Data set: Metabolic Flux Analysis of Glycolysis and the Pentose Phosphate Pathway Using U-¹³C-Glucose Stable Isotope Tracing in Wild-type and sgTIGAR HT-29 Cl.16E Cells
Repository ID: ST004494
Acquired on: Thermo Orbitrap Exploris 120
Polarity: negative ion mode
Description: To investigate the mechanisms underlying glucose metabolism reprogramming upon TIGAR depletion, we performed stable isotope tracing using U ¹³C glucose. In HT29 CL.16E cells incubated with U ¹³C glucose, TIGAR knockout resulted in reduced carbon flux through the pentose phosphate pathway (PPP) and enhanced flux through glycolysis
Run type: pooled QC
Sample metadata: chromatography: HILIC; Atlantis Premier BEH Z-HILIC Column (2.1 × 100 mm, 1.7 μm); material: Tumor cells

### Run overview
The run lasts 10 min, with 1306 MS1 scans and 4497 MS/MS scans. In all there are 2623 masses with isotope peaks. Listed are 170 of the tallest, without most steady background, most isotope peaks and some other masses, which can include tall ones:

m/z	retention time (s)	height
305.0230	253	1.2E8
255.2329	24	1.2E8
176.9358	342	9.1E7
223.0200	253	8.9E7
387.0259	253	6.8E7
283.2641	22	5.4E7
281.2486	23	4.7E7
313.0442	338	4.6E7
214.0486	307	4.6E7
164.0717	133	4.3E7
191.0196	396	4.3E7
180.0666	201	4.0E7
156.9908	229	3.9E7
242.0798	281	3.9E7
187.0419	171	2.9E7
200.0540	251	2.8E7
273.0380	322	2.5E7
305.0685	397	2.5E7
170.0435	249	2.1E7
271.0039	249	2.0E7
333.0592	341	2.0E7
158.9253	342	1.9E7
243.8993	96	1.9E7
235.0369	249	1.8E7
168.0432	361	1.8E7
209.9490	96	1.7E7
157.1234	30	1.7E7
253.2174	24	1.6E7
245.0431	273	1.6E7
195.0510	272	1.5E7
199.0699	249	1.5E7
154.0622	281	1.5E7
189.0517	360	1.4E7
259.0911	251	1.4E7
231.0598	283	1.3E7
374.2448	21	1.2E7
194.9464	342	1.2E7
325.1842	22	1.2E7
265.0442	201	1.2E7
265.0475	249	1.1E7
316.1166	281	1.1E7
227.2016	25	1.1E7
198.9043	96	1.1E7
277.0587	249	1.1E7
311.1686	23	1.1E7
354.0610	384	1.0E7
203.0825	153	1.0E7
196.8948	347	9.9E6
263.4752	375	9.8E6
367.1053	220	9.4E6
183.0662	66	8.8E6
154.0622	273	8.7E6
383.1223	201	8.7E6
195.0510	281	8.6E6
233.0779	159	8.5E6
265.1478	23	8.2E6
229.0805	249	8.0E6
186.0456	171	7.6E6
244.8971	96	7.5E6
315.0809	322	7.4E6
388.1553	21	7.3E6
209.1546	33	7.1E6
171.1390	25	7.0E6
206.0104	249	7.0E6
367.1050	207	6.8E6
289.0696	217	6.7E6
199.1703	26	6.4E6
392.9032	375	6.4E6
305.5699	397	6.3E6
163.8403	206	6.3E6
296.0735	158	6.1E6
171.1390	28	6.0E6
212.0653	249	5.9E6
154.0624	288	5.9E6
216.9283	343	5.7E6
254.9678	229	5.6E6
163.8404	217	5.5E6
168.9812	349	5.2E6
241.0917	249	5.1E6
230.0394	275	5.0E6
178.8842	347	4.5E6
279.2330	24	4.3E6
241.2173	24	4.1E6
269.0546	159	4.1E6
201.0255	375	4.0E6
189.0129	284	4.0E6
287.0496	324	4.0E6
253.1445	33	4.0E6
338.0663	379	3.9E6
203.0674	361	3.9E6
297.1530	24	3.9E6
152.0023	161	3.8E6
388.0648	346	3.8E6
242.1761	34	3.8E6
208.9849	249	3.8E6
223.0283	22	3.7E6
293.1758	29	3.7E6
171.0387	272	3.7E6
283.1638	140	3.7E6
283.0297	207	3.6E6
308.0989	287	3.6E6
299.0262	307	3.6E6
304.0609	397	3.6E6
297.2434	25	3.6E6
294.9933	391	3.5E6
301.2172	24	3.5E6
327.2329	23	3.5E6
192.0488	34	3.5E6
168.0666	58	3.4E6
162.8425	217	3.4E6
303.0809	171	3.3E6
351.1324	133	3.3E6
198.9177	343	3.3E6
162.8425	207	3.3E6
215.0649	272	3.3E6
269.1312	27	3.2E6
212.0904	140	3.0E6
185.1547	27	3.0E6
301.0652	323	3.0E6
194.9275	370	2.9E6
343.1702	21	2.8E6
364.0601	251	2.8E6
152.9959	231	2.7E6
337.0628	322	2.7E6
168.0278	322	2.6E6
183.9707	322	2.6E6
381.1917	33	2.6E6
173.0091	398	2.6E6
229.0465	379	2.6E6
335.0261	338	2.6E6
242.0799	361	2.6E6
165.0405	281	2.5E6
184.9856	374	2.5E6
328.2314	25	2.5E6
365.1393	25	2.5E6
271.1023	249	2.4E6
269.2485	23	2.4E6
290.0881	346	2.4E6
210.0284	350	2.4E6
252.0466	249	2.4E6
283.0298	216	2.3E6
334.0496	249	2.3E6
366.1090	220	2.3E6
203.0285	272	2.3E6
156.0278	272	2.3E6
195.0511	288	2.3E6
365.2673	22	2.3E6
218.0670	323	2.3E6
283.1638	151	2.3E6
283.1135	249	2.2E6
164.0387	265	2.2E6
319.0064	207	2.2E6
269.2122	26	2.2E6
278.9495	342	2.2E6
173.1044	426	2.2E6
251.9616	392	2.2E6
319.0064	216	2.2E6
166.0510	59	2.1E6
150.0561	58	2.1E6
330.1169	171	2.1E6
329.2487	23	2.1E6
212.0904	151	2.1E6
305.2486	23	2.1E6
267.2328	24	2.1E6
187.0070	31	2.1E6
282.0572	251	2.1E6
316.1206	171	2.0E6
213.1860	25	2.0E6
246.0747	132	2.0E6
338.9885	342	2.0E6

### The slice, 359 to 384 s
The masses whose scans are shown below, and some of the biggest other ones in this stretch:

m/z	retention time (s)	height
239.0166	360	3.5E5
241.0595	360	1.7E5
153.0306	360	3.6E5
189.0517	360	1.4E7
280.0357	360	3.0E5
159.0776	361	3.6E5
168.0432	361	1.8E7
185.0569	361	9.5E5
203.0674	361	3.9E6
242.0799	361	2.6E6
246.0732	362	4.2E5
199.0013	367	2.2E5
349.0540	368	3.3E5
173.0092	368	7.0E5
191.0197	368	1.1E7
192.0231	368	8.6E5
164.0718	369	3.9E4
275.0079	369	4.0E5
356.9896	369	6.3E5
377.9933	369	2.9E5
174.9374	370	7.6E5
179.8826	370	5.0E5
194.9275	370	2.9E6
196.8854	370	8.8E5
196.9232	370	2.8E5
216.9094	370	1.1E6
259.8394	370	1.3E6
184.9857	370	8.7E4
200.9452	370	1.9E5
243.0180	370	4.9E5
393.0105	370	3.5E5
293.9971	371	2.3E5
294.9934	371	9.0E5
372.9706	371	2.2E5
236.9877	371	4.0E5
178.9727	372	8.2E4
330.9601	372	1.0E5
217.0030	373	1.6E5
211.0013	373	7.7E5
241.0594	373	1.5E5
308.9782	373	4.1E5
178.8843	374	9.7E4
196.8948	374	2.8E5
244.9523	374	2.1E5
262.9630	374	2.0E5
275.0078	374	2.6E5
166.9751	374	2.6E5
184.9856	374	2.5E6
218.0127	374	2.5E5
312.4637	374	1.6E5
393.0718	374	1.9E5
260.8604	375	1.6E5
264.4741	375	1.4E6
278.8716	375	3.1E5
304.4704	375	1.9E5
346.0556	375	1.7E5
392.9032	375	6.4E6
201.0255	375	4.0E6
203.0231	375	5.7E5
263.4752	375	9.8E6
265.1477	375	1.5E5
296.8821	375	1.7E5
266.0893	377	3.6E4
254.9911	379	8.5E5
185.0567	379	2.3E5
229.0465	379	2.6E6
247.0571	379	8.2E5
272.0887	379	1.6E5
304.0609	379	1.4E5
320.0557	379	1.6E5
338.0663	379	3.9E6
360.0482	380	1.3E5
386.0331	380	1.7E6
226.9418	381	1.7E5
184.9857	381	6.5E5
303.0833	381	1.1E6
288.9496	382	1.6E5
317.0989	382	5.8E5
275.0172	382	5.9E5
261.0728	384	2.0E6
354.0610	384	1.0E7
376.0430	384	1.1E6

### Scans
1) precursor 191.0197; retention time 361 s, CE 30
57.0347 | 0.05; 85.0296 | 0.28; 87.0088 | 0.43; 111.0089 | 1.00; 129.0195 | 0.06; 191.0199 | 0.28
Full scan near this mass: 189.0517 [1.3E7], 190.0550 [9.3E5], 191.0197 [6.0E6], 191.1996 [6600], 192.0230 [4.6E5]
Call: [M-H]- of Citric acid (C6H8O7); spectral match. O=C(O)CC(O)(CC(=O)O)C(=O)O.
Peak assignments: m/z 57.0347 C3H5O-; m/z 85.0296 C4H5O2-; m/z 87.0088 C3H3O3-; m/z 111.0089 C5H3O3-; m/z 129.0195 C5H5O4-; m/z 191.0199 precursor

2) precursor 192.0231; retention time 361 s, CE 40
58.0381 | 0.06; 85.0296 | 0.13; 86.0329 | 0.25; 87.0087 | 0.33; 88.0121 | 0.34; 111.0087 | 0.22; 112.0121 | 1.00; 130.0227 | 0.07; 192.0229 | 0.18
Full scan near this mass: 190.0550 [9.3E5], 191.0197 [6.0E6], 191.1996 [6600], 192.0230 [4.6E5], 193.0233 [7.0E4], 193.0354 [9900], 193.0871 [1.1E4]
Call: Composition C6H7O7-; not identified further. The selected precursor is its M+1 isotope peak.

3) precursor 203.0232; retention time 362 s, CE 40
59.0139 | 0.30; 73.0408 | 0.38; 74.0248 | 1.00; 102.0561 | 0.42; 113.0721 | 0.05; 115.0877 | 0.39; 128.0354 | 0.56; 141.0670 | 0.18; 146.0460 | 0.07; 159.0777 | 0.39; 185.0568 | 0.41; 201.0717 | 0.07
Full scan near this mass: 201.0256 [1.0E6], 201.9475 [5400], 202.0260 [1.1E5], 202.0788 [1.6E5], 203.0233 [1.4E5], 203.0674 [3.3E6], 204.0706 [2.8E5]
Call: Low-mass fragments fit 128.0354 C5H6NO3-, 102.0561 C4H8NO2-, 74.0248 C2H4NO2-, 73.0408 C2H5N2O-, 59.0139 C2H3O2-. Formula: undetermined. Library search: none. The spectrum may be mixed.

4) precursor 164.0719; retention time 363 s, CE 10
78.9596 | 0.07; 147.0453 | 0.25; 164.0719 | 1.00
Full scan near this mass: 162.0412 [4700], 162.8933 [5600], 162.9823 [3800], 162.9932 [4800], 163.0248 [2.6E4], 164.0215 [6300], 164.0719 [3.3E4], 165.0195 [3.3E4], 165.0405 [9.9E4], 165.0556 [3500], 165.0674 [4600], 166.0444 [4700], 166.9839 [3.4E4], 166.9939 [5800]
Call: Ion C9H10NO2-, likely [M-H]- of C9H11NO2; structure open. A better scan would help confirm this. Confidence 0.72.
Peak assignments: m/z 147.0453 C9H7O2-; m/z 164.0719 precursor

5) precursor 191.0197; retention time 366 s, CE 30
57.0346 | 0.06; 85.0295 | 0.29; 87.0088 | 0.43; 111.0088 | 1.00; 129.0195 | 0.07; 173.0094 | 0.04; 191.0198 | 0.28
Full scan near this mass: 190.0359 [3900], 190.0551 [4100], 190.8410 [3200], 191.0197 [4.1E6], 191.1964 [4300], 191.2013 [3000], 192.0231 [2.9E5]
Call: Putatively Citric acid (C6H8O7, [M-H]-): O=C(O)CC(O)(CC(=O)O)C(=O)O. Class: Carboxylic acids and derivatives.
Peak assignments: m/z 57.0346 C3H5O-; m/z 85.0295 C4H5O2-; m/z 87.0088 C3H3O3-; m/z 111.0088 C5H3O3-; m/z 129.0195 C5H5O4-; m/z 173.0094 C6H5O6-; m/z 191.0198 precursor

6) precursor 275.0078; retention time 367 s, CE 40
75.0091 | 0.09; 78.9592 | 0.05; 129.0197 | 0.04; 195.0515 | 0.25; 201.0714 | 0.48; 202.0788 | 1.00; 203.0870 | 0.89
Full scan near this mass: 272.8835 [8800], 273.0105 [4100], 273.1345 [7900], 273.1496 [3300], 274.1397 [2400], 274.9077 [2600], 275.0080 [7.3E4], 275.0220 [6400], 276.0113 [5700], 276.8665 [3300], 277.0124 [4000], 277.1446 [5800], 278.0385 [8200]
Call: Mass differences fit SO3 to 195.0515. Low-mass fragments fit 75.0091 C2H3O3-. Formula: undetermined. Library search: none.

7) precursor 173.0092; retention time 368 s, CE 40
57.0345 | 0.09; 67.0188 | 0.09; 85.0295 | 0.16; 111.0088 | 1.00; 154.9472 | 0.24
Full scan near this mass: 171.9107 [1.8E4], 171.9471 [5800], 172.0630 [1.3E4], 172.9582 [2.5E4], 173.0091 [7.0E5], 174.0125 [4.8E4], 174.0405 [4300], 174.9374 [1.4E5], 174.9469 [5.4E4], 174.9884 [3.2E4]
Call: Composition C6H5O6-; not identified further. Confidence 1.00. Class: Carboxylic acids and derivatives.
Peak assignments: m/z 57.0345 C3H5O-; m/z 67.0188 C4H3O-; m/z 85.0295 C4H5O2-; m/z 111.0088 C5H3O3-

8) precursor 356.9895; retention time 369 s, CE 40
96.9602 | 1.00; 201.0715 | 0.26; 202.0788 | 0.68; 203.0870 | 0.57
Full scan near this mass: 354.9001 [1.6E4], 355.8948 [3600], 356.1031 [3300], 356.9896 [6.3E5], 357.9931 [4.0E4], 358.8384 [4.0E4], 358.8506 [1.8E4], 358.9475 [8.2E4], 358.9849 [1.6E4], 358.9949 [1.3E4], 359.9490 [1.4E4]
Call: Composition C8H11N2O10P2-; not identified further. Another ion of the same compound would help confirm this. Some main peaks are unassigned, so the spectrum may be mixed.

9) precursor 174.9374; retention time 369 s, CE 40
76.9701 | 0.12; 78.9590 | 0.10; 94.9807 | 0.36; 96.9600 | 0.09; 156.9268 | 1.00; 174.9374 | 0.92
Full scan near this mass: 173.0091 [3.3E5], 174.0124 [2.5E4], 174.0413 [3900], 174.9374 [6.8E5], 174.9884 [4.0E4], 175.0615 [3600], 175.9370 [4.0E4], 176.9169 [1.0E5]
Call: Reads as inorganic or metal-containing ion. Confidence 0.80.

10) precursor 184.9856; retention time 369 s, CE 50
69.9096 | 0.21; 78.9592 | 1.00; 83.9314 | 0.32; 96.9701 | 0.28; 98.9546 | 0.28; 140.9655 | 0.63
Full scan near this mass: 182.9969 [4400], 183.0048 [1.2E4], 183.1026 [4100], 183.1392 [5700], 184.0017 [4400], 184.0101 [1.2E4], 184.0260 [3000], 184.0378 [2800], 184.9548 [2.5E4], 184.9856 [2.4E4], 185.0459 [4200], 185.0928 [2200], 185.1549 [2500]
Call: Ion C3H6O7P-, likely [M-H]- of C3H7O7P; structure open. Some main peaks are unassigned, so the spectrum may be mixed. The spectrum may be mixed.

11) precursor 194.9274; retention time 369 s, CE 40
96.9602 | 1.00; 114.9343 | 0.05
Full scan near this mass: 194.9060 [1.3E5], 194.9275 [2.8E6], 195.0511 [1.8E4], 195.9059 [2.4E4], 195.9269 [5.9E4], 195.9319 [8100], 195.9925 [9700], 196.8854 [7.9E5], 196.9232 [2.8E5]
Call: Reads as inorganic or metal-containing ion. Confidence 0.80.

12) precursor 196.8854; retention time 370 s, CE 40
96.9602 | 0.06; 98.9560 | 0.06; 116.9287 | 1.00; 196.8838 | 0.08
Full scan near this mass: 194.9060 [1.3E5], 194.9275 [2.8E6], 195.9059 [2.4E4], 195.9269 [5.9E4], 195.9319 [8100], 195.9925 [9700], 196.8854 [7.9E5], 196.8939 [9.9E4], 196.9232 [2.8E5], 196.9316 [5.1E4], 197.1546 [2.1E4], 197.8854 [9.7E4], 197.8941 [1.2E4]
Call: Reads as inorganic or metal-containing ion. Confidence 0.80.

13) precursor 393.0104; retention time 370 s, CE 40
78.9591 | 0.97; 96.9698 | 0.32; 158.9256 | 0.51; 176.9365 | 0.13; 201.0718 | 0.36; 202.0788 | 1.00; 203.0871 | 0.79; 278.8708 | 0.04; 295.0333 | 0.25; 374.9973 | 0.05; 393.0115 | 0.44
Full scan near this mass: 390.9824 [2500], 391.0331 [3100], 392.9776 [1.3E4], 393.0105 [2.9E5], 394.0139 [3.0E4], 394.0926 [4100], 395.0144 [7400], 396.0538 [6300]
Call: Mass differences fit H3PO4 to 295.0333. Candidate ion formulas, none certain: C19H12Cl2FO4-, score 0.32. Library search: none.

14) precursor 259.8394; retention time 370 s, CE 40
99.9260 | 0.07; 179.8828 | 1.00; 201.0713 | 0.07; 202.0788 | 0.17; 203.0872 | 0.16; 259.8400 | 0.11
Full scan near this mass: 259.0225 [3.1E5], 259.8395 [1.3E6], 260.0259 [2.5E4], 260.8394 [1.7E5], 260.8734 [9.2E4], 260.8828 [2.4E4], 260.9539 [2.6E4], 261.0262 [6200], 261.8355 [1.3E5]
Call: Reads as inorganic or metal-containing ion. Confidence 0.80.

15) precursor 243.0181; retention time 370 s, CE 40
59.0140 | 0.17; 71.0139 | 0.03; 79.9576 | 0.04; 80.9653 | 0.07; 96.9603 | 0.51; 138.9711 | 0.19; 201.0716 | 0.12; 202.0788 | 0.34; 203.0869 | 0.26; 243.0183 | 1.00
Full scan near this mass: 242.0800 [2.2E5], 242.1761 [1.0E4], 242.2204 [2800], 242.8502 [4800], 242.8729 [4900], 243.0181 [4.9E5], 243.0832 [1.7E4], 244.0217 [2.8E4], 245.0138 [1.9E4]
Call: Ion C6H11O8S-, likely [M-H]- of C6H12O8S; structure open. Confidence 0.99.
Candidates for C6H12O8S [M-H]-, with the chance of each: CC1OC(O)C(OS(=O)(=O)O)C(O)C1O (in silico) 0.05; 2,3,4,5-tetrahydroxy-6-methyloxane-2-sulfonic acid, CC1OC(O)(S(=O)(=O)O)C(O)C(O)C1O 0.05; CC(O)C(O)C(O)C(C=O)OS(=O)(=O)O (in silico) 0.03; other 0.87
Peak assignments: m/z 59.0140 C2H3O2-; m/z 71.0139 C3H3O2-; m/z 80.9653 HO3S-; m/z 96.9603 HO4S-; m/z 138.9711 C2H3O5S-; m/z 243.0183 precursor

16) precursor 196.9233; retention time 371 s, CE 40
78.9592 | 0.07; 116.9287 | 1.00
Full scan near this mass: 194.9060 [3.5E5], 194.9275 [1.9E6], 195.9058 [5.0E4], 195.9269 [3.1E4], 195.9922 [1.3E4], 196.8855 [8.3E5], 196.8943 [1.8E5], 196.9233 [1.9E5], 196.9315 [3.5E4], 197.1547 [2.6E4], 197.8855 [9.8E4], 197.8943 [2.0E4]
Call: Reads as inorganic or metal-containing ion. Confidence 0.80. The spectrum may be mixed.

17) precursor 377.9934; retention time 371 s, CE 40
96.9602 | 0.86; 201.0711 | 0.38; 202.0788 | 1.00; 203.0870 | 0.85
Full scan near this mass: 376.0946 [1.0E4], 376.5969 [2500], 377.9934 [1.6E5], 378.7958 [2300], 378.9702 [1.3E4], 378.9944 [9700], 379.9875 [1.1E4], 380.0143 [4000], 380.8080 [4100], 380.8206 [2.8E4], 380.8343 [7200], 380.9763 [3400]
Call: Likely copper adduct ion: CuC14H16O6Cl-. Confidence 0.54.

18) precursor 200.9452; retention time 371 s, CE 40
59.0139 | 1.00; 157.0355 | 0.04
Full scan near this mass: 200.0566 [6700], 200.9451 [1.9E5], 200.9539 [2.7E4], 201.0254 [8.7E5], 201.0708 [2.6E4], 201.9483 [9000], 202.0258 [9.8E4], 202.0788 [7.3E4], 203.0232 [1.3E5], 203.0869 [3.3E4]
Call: Candidate ion formulas, none certain: C3H6O4PS2-, score 0.08. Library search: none. The spectrum may be mixed.

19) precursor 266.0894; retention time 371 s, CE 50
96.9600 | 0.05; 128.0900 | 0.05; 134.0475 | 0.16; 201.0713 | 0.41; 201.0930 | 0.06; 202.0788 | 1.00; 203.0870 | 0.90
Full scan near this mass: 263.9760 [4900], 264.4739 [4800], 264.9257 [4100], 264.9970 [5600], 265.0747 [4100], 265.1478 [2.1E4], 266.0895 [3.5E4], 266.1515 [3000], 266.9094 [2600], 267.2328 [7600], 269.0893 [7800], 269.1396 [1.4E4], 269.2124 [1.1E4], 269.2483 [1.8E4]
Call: Ion formula probably C10H12N5O4-. Some main peaks are unassigned, so the spectrum may be mixed.

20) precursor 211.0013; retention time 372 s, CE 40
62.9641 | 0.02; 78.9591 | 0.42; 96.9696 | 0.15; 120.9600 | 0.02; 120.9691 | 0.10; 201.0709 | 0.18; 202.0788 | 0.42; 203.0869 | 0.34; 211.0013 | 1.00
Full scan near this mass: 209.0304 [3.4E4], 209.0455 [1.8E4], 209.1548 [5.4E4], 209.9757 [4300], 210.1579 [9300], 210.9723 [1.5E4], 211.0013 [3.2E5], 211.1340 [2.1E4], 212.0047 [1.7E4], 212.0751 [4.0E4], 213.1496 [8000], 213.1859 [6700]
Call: Ion C5H8O7P-, likely [M-H]- of C5H9O7P; structure open.

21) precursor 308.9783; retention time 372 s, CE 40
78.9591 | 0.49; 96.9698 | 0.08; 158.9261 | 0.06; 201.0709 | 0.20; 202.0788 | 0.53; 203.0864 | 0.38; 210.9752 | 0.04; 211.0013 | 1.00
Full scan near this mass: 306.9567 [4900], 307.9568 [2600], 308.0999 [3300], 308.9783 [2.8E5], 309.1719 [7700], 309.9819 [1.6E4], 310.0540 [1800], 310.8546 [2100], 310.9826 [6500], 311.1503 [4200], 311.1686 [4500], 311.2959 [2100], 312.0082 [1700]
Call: Ion C5H11O11P2-, likely [M-H]- of C5H12O11P2; structure open. Confidence 0.99.
Candidates for C5H12O11P2 [M-H]-, with the chance of each: Ribose 1,5-bisphosphate, O=P(O)(O)OCC1OC(OP(=O)(O)O)C(O)C1O 0.32; ribose 1-diphosphate, O=P(O)(O)OP(=O)(O)OC1OC(CO)C(O)C1O 0.09; O=P(O)(O)OC1OC(CO)C(O)C1OP(=O)(O)O 0.06; ribofuranose-2,5-bisphosphate, O=P(O)(O)OCC1OC(O)C(OP(=O)(O)O)C1O 0.04; other 0.49
Peak assignments: m/z 78.9591 O3P-; m/z 96.9698 H2O4P-; m/z 211.0013 C5H8O7P-

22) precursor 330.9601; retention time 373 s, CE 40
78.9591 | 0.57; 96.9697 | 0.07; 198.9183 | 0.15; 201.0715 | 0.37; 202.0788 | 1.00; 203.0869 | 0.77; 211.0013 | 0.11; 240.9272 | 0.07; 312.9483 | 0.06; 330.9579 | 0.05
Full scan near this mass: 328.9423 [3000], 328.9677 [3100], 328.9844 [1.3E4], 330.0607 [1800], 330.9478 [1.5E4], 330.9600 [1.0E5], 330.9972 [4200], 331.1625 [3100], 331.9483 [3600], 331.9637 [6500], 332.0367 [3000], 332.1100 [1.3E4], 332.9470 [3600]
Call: Comes out with scan 21, and the two masses fit one molecule, C5H12O11P2, as [M-H]- there and [M+Na-2H]- here. So this ion is probably C5H10NaO11P2-.

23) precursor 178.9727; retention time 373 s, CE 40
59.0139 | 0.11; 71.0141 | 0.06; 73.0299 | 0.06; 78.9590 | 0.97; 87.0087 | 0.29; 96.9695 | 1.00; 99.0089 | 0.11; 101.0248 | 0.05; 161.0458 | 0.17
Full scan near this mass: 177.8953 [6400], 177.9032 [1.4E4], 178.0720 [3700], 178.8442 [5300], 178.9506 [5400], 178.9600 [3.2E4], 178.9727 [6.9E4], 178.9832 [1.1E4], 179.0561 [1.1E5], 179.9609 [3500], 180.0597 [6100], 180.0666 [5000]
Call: Likely salt cluster ion: C2H5O6PNa-. Confidence 0.95. The spectrum may be mixed.

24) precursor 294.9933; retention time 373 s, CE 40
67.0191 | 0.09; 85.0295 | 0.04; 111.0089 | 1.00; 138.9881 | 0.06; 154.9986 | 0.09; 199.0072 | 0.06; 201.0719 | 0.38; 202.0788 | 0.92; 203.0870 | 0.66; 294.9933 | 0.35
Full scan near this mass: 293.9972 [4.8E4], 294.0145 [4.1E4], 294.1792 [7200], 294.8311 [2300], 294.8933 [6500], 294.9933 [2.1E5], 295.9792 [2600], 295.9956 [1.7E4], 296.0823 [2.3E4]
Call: Low-mass fragments fit 111.0089 C5H3O3-, 67.0191 C4H3O-. Formula: undetermined. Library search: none.

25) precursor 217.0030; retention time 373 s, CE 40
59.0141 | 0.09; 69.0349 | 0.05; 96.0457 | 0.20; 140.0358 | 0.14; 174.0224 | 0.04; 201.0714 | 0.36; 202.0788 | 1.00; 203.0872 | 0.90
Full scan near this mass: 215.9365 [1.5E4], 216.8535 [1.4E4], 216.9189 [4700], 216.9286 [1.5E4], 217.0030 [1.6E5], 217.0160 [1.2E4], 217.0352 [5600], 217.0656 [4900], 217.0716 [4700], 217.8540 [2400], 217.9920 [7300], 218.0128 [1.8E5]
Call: Low-mass fragments fit 140.0358 C6H6NO3-, 96.0457 C5H6NO-, 69.0349 C4H5O-, 59.0141 C2H3O2-. Formula: undetermined. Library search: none.

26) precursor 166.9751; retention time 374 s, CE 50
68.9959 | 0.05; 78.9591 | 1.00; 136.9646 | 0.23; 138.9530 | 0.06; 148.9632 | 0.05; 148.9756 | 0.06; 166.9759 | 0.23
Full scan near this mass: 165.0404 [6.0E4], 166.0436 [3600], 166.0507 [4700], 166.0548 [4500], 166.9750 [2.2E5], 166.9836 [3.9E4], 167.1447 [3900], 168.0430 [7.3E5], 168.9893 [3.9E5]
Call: Composition C3H4O6P-; not identified further. Confidence 1.00.
Peak assignments: m/z 78.9591 O3P-; m/z 136.9646 C2H2O5P-; m/z 166.9759 precursor

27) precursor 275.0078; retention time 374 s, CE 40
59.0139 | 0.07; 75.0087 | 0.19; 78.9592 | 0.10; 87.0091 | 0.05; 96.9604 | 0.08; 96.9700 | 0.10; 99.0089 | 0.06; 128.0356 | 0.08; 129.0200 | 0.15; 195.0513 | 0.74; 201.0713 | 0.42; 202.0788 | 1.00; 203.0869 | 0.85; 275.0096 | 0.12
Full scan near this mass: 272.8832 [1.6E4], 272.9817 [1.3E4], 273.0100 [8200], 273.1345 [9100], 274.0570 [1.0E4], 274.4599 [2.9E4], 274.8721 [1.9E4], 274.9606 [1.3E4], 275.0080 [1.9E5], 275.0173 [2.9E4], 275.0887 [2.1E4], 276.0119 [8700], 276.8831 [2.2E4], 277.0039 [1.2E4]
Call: Mass differences fit SO3 to 195.0513. Low-mass fragments fit 128.0356 C5H6NO3-, 99.0089 C4H3O3-, 87.0091 C3H3O3-, 75.0087 C2H3O3-, 59.0139 C2H3O2-. Formula: undetermined. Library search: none.

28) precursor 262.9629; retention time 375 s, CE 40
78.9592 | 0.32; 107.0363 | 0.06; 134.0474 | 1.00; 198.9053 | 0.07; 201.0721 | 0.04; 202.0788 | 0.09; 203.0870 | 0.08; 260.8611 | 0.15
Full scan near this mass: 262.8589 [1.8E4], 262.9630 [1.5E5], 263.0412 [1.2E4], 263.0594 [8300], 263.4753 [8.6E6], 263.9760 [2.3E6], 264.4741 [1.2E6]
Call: Formula: undetermined. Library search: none. The spectrum may be mixed.

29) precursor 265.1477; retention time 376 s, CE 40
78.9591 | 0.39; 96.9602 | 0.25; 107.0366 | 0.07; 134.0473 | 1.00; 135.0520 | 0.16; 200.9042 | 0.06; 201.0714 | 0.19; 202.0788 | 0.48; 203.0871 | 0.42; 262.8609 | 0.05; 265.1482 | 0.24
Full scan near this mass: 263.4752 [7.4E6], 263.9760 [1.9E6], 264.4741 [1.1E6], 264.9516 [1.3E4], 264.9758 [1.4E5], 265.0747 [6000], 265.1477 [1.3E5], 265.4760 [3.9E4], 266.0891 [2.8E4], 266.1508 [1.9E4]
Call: Ion formula probably C12H25O4S-. The call may need more than this one scan. Some main peaks are unassigned, so the spectrum may be mixed. The spectrum may be mixed.

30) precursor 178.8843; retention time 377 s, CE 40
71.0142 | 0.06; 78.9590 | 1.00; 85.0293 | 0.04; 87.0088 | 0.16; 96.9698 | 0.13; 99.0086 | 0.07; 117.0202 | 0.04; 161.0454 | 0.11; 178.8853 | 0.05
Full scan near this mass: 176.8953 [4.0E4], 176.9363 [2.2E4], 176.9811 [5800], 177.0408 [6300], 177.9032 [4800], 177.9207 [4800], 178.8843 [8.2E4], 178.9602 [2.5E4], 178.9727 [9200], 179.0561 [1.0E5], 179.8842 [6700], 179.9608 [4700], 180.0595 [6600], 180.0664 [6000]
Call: Formula: undetermined. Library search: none. The spectrum may be mixed.

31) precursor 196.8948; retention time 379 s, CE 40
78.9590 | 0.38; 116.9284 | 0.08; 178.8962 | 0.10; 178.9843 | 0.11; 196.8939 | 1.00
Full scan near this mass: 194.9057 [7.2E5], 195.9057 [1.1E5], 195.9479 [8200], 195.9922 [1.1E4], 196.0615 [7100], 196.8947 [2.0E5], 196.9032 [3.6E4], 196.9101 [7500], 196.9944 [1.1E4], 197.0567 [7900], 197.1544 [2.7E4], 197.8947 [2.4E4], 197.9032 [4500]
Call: Reads as inorganic or metal-containing ion. Confidence 0.65.

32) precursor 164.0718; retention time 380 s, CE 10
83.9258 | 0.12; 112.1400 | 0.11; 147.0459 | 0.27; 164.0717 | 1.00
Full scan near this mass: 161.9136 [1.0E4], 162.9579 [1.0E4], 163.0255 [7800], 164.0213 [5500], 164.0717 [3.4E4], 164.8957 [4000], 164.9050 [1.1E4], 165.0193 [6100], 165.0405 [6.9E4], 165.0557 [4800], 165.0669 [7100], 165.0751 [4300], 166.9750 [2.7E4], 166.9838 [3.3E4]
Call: Ion C9H10NO2-, likely [M-H]- of C9H11NO2; structure open. Confidence 0.90.
Candidates for C9H11NO2 [M-H]-, with the chance of each: 4-(2-aminocyclopropyl)benzene-1,3-diol, NC1CC1c1ccc(O)cc1O 0.06; Phenylalanine, NC(Cc1ccccc1)C(=O)O 0.04; 2-[(1R)-1-aminoprop-2-enyl]benzene-1,4-diol, C=CC(N)c1cc(O)ccc1O 0.03; other 0.87
Peak assignments: m/z 147.0459 C9H7O2-; m/z 164.0717 precursor

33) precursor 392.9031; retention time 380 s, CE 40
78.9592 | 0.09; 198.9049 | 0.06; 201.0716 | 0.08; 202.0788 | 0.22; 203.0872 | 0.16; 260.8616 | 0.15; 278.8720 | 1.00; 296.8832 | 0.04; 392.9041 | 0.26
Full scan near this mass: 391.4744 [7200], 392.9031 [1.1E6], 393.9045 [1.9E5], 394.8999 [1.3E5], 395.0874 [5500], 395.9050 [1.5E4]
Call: Reads as inorganic or metal-containing ion. A better scan would help confirm this. Confidence 0.78.

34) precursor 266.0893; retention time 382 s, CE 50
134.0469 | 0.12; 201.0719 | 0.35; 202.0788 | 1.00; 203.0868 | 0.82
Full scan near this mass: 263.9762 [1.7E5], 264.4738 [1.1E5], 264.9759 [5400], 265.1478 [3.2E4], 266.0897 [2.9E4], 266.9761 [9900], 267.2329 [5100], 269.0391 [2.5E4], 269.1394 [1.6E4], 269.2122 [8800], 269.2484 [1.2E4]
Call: Ion formula probably C10H12N5O4-. Some main peaks are unassigned, so the spectrum may be mixed.

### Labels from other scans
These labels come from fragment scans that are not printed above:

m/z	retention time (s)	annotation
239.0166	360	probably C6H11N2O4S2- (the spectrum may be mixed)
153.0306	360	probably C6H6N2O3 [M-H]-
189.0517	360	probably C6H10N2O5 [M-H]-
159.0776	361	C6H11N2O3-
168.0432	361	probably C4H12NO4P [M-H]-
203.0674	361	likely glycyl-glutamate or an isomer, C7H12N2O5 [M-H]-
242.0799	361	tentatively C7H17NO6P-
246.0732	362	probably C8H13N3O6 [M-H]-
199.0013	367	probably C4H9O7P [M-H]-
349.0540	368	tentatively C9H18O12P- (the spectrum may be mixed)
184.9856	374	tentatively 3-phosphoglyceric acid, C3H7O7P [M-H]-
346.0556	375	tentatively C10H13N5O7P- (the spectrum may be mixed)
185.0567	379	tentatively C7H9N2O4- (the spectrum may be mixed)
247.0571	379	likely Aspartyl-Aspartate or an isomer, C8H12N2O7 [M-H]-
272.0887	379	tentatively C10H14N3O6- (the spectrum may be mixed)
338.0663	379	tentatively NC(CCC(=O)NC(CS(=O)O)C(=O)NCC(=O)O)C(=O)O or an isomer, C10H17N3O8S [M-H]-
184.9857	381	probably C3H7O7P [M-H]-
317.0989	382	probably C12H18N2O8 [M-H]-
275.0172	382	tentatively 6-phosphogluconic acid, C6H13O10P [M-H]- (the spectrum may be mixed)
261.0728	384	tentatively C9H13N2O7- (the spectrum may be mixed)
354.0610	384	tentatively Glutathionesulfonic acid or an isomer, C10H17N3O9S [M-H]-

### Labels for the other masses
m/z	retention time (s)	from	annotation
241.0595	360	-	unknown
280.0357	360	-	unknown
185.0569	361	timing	probably [M-H-H2O]- of the molecule that gives 203.0674 (likely glycyl-glutamate or an isomer)
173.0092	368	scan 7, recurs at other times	C6H5O6- (perhaps background, or a peak's tail)
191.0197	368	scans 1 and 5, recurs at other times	putatively Citric acid, C6H8O7 [M-H]- (perhaps background, or a peak's tail)
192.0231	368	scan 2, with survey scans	probably an isotope peak of 191.0197
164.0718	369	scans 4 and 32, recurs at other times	probably C9H11NO2 [M-H]- (perhaps background, or a peak's tail)
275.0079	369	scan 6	unknown
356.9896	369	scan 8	probably C8H11N2O10P2- (the spectrum may be mixed)
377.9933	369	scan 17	probably a copper adduct ion
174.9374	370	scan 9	probably an inorganic or metal-containing ion
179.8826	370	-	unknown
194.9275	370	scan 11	probably an inorganic or metal-containing ion
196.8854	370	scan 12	probably an inorganic or metal-containing ion
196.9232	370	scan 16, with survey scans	probably an isotope peak of 194.9275
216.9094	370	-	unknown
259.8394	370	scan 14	probably an inorganic or metal-containing ion
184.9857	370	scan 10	probably C3H7O7P [M-H]- (the spectrum may be mixed)
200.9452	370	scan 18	unknown
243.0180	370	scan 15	probably C6H12O8S [M-H]-
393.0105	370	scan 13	unknown
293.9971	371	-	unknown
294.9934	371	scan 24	unknown
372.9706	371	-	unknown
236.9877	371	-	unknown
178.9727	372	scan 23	probably a salt cluster ion
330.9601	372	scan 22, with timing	probably [M+Na-2H]- of the molecule that gives 308.9782 (C5H12O11P2)
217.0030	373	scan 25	unknown
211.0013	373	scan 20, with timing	C5H8O7P-, probably an in-source fragment of the molecule that gives 308.9782 (C5H12O11P2)
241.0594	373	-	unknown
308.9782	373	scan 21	probably C5H12O11P2 [M-H]-
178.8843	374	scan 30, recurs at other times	unknown (perhaps background, or a peak's tail)
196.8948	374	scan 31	probably an inorganic or metal-containing ion
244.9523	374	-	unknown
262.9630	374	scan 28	unknown
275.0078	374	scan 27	unknown
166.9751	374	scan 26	C3H4O6P-
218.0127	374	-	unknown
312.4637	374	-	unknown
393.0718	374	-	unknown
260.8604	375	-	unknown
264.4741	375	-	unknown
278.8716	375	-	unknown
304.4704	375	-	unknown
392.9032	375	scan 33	probably an inorganic or metal-containing ion
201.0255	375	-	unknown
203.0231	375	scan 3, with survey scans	probably an isotope peak of 201.0255
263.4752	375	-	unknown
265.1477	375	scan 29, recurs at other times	tentatively C12H25O4S- (the spectrum may be mixed) (perhaps background, or a peak's tail)
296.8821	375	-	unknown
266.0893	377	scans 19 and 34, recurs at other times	tentatively C10H12N5O4- (the spectrum may be mixed) (perhaps background, or a peak's tail)
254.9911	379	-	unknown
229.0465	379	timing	probably [M-H-H2O]- of the molecule that gives 247.0571 (likely Aspartyl-Aspartate or an isomer)
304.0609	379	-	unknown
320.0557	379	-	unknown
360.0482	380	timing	probably [M+Na-2H]- of the molecule that gives 338.0663 (tentatively NC(CCC(=O)NC(CS(=O)O)C(=O)NCC(=O)O)C(=O)O or an isomer)
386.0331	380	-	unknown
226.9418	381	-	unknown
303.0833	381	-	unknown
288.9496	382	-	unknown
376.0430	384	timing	probably [M+Na-2H]- of the molecule that gives 354.0610 (tentatively Glutathionesulfonic acid or an isomer)

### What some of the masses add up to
- At 361 s, 2 masses probably come from one molecule, likely glycyl-glutamate or an isomer (C7H12N2O5): 203.0674 [M-H]- and 185.0569 [M-H-H2O]-.
- At 373 s, 3 masses probably come from one molecule, C5H12O11P2: 308.9782 [M-H]-, 330.9601 [M+Na-2H]- and 211.0013 fragment.
- At 379 s, 2 masses probably come from one molecule, likely Aspartyl-Aspartate or an isomer (C8H12N2O7): 247.0571 [M-H]- and 229.0465 [M-H-H2O]-.
- At 379 s, 2 masses probably come from one molecule, tentatively NC(CCC(=O)NC(CS(=O)O)C(=O)NCC(=O)O)C(=O)O or an isomer (C10H17N3O8S): 338.0663 [M-H]- and 360.0482 [M+Na-2H]-.
- At 384 s, 2 masses probably come from one molecule, tentatively Glutathionesulfonic acid or an isomer (C10H17N3O9S): 354.0610 [M-H]- and 376.0430 [M+Na-2H]-.